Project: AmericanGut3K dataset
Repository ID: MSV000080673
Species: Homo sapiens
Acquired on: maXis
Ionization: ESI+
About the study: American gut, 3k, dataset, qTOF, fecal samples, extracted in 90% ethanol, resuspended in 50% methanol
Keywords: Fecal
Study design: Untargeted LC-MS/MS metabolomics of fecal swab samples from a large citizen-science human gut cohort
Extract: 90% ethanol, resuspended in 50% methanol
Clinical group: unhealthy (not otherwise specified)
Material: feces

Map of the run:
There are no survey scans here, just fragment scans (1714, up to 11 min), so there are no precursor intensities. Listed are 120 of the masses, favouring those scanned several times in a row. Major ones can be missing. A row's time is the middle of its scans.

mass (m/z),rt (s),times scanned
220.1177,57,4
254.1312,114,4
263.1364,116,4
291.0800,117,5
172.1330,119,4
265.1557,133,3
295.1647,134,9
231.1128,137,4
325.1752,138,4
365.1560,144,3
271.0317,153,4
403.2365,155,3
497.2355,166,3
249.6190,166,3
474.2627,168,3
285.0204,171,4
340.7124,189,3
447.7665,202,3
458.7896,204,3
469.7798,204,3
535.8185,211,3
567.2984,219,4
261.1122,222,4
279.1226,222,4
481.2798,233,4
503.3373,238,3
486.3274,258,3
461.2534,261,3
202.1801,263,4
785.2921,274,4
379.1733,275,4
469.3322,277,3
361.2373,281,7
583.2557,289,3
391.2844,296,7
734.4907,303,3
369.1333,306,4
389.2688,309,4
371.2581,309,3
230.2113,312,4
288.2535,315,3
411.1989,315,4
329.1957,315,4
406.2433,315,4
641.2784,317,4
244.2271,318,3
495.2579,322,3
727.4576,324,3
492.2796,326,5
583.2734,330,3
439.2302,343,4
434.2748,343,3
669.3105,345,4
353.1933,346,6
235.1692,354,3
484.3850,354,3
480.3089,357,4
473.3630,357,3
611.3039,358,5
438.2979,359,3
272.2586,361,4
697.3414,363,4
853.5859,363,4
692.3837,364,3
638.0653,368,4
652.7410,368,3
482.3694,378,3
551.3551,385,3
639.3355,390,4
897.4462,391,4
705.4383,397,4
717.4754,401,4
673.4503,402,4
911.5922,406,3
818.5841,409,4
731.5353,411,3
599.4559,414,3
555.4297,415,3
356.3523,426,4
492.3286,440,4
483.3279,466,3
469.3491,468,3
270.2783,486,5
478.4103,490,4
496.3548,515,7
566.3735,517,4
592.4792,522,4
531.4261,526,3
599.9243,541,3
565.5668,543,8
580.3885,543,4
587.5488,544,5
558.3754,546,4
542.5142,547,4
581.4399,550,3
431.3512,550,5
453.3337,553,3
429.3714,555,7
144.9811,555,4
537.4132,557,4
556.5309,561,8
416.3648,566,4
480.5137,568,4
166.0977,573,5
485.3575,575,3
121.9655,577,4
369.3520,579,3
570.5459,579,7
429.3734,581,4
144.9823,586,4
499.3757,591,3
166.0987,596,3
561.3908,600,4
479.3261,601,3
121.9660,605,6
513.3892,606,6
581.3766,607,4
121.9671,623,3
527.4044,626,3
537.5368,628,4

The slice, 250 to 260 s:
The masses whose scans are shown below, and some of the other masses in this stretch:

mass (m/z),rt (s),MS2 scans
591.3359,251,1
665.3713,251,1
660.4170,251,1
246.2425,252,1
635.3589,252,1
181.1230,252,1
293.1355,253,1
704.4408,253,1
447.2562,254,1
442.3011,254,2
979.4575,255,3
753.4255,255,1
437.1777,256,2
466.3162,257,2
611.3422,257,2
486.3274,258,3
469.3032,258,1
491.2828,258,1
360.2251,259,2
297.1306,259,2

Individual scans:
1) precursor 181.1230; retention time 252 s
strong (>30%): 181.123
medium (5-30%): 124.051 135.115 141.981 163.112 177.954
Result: C11H17O2+; most likely C11H16O2 as [M+H]+. No structure assigned. (p = 0.80).
Fragment ions:
- 124.051 C7H8O2+•
- 163.112 C11H15O+ (H2O lost)
- 181.123 C11H17O2+ precursor
Candidates for C11H16O2 [M+H]+, with the chance of each:
- Dihydroactinidiolide, CC1(C)CCCC2(C)OC(=O)C=C12 (0.48)
- 4-cyclohexyl-4-methyl-3-methylideneoxetan-2-one, C=C1C(=O)OC1(C)C1CCCCC1 (0.04)
- 3a,7a-dimethyl-3,5,6,7-tetrahydro-2H-indene-1,4-dione, CC12CCCC(=O)C1(C)CCC2=O (0.03)
- not listed (0.45)

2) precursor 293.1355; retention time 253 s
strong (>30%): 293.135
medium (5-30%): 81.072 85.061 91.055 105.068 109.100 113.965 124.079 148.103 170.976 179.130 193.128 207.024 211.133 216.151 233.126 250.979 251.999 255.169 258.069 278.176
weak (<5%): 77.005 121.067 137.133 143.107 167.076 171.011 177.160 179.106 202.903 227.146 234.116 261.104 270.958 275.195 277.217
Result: Best ion formula, uncertain: C14H22NaO5+. A better scan would help confirm this.

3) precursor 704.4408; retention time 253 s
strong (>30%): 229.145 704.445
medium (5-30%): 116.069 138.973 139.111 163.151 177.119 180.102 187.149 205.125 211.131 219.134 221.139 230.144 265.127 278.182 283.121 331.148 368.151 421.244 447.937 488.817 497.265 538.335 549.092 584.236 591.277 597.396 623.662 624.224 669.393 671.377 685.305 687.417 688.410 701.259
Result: Best ion formula, uncertain: C32H66NO15+. A better scan would help confirm this. (p = 0.87).
Fragment ions:
- 139.111 C9H15O+
- 180.102 C10H14NO2+
- 221.139 C10H21O5+
- 229.145 C15H19NO+•
- 265.127 C11H21O7+
- 331.148 C26H19+
- 687.417 C32H63O15+ (NH3 lost)
- 688.410 C31H62NO15+ (CH4 lost)
- 704.445 C32H66NO15+ precursor

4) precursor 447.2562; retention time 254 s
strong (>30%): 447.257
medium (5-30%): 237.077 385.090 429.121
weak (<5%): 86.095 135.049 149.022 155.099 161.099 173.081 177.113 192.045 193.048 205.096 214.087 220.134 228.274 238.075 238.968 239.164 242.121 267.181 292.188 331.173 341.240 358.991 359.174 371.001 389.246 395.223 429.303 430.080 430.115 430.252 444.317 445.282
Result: Best ion formula, uncertain: C20H40NaO9+. Another ion of the same compound would help confirm this.

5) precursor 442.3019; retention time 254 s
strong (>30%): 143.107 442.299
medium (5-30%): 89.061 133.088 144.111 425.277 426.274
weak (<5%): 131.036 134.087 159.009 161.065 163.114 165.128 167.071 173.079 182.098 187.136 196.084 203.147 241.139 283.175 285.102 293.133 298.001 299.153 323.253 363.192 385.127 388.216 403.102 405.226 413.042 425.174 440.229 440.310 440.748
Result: Best ion formula, uncertain: C20H44NO9+. Another ion of the same compound would help confirm this. (p = 0.67).
Fragment ions:
- 143.107 C8H15O2+
- 442.299 C20H44NO9+ precursor

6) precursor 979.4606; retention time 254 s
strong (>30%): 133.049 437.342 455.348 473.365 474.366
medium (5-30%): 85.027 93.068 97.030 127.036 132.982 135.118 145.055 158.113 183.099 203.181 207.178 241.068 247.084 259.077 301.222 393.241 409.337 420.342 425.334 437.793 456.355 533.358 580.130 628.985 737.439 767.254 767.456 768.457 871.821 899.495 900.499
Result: C46H75O20S+; most likely C46H74O20S as [M+H]+. No structure assigned. (p = 0.76). Likely class: Prenol lipids.
Fragment ions:
- 133.049 C5H9O4+
- 203.181 C12H27S+
- 241.068 C15H13OS+
- 259.077 C15H15O2S+
- 393.241 C26H33O3+
- 455.348 C30H47O3+
- 473.365 C27H53O4S+
- 737.439 C44H65O7S+
- 899.495 C46H75O17+ (SO3 lost)
Candidates for C46H74O20S [M+H]+, with the chance of each:
- Bacopaside I, CC(C)=CC1COC23CC4(CO2)C(CCC2C5(C)CCC(OC6OCC(O)C(OC7OC(COS(=O)(=O)O)C(O)C(O)C7O)C6OC6OC(CO)C(O)C6O)C(C)(C)C5CCC24C)C3C1(C)O (0.19)
- not listed (0.81)

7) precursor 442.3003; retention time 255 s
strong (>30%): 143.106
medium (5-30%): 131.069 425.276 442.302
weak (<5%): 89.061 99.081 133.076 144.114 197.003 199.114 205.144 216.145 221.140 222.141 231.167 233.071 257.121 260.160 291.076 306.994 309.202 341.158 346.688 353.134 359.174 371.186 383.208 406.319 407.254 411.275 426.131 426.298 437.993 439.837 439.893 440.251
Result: Best ion formula, uncertain: C20H44NO9+. Another ion of the same compound would help confirm this. (p = 0.75).
Fragment ions:
- 131.069 C6H11O3+
- 143.106 C8H15O2+
- 425.276 C20H41O9+ (NH3 lost)
- 442.302 C20H44NO9+ precursor

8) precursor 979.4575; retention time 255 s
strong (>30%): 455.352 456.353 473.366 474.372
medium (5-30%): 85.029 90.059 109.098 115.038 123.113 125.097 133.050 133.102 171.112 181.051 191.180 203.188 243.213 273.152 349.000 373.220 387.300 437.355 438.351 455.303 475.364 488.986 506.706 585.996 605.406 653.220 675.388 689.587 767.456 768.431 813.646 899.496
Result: [M+H]+ of C46H74O20S; probably Bacopaside I, CC(C)=CC1COC23CC4(CO2)C(CCC2C5(C)CCC(OC6OCC(O)C(OC7OC(COS(=O)(=O)O)C(O)C(O)C7O)C6OC6OC(CO)C(O)C6O)C(C)(C)C5CCC24C)C3C1(C)O or a near isomer. (p = 0.75). Likely class: Prenol lipids.
Fragment ions:
- 85.029 C4H5O2+
- 133.050 C5H9O4+
- 243.213 C15H31S+
- 273.152 C14H25O3S+
- 349.000 C15H9O8S+
- 455.303 C22H47O7S+
- 473.366 C27H53O4S+
- 475.364 C26H51O7+
- 675.388 C38H59O8S+
- 899.496 C46H75O17+ (SO3 lost)
Candidates for C46H74O20S [M+H]+, with the chance of each:
- Bacopaside I, CC(C)=CC1COC23CC4(CO2)C(CCC2C5(C)CCC(OC6OCC(O)C(OC7OC(COS(=O)(=O)O)C(O)C(O)C7O)C6OC6OC(CO)C(O)C6O)C(C)(C)C5CCC24C)C3C1(C)O (0.43)
- CC(C)=CC1COC23CC4(CO2)C(CCC2C5(C)CCC(OC6OCC(O)C(OC7OC(COS(=O)(=O)O)C(O)C(O)C7OC7OCC(O)C(O)C7O)C6O)C(C)(C)C5CCC24C)C3C1(C)O (0.06)
- not listed (0.51)

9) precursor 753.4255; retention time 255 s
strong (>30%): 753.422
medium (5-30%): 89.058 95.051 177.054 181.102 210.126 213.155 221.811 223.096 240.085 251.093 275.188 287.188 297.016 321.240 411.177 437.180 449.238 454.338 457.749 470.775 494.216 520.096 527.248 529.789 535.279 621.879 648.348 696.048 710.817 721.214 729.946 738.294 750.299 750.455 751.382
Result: Best ion formula, uncertain: C34H66NaO16+. Another ion of the same compound would help confirm this.

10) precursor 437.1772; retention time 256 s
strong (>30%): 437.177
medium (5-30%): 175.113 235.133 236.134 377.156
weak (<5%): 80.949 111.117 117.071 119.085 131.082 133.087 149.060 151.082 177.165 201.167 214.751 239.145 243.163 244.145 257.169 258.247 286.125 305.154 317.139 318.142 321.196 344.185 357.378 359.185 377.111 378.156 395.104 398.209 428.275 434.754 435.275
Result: Best ion formula, uncertain: C20H30NaO9+.

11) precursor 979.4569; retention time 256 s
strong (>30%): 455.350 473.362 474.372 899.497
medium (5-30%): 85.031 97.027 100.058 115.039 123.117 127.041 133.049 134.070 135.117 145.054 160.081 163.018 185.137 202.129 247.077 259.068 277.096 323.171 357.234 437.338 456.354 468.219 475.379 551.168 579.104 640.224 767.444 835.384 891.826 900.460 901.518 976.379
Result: Tentatively Bacopaside I, CC(C)=CC1COC23CC4(CO2)C(CCC2C5(C)CCC(OC6OCC(O)C(OC7OC(COS(=O)(=O)O)C(O)C(O)C7O)C6OC6OC(CO)C(O)C6O)C(C)(C)C5CCC24C)C3C1(C)O or a related isomer (C46H74O20S, [M+H]+). (p = 0.52). Likely class: Prenol lipids.
Fragment ions:
- 97.027 C5H5O2+
- 115.039 C5H7O3+
- 123.117 C9H15+
- 133.049 C5H9O4+
- 135.117 C10H15+
- 323.171 C14H27O8+
- 437.338 C30H45O2+
- 455.350 C30H47O3+
- 473.362 C30H49O4+
- 899.497 C46H75O17+ (SO3 lost)

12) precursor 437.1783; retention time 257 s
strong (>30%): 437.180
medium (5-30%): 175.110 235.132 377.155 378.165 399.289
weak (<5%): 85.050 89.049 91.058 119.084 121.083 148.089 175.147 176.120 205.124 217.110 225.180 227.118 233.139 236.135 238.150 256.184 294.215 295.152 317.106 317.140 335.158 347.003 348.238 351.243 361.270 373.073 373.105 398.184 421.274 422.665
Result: Best ion formula, uncertain: C20H30NaO9+. (p = 0.82).
Fragment ions:
- 175.110 C10H16NaO+
- 175.147 C13H19+
- 233.139 C11H21O5+
- 235.132 C14H19O3+
- 377.155 C18H26NaO7+ (C2H4O2 lost)
- 437.180 C20H30NaO9+ precursor

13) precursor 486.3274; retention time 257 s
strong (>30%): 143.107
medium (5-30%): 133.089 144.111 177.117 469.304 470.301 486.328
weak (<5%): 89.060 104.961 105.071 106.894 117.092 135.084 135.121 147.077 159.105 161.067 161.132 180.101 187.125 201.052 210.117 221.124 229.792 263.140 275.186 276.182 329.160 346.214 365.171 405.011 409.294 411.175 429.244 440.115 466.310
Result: Best ion formula, uncertain: C22H48NO10+. Another ion of the same compound would help confirm this. (p = 0.87).
Fragment ions:
- 143.107 C8H15O2+
- 486.328 C22H48NO10+ precursor

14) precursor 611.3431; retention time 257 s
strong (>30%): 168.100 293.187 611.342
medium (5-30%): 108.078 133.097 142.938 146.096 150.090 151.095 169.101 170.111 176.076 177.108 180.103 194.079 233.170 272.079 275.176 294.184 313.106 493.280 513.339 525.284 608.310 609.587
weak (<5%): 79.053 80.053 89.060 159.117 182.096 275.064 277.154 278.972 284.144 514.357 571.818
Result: C33H47N4O7+; most likely C33H46N4O7 as [M+H]+. No structure assigned. A better scan would help confirm this. (p = 0.77).
Fragment ions:
- 146.096 C10H12N+
- 150.090 C9H12NO+
- 159.117 C12H15+
- 168.100 C7H12N4O+•
- 182.096 C13H12N+
- 275.064 C13H11N2O5+
- 275.176 C16H23N2O2+
- 277.154 C15H21N2O3+
- 293.187 C16H25N2O3+
- 294.184 C20H24NO+
- 493.280 C28H37N4O4+
- 611.342 C33H47N4O7+ precursor

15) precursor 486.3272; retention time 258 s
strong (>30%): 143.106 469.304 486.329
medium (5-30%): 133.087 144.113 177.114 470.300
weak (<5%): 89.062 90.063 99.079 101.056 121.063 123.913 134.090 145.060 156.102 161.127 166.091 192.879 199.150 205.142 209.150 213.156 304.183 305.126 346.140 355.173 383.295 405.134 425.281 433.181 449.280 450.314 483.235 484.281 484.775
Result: Best ion formula, uncertain: C22H48NO10+. Another ion of the same compound would help confirm this. (p = 0.75).
Fragment ions:
- 143.106 C8H15O2+
- 486.329 C22H48NO10+ precursor

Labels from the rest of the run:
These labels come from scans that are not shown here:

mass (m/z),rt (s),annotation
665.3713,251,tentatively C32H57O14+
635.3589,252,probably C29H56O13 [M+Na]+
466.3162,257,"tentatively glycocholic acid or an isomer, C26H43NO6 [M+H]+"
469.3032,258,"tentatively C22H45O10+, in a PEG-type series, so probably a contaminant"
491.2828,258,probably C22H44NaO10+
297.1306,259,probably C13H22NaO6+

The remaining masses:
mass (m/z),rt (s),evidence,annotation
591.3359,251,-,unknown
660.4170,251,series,"likely an ethoxylated polymer, one of a series 44.026 Da apart in neutral mass"
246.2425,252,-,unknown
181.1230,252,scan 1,probably C11H16O2 [M+H]+
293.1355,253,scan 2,tentatively C14H22NaO5+
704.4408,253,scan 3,"tentatively C32H66NO15+, in a PEG-type series, so probably a contaminant"
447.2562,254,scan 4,tentatively C20H40NaO9+
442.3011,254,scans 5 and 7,"tentatively C20H44NO9+, in a PEG-type series, so probably a contaminant"
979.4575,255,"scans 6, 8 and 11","likely Bacopaside I or an isomer, C46H74O20S [M+H]+"
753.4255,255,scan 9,tentatively C34H66NaO16+
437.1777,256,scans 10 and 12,tentatively C20H30NaO9+
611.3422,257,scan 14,probably C33H46N4O7 [M+H]+
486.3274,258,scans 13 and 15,"tentatively C22H48NO10+, in a PEG-type series, so probably a contaminant"
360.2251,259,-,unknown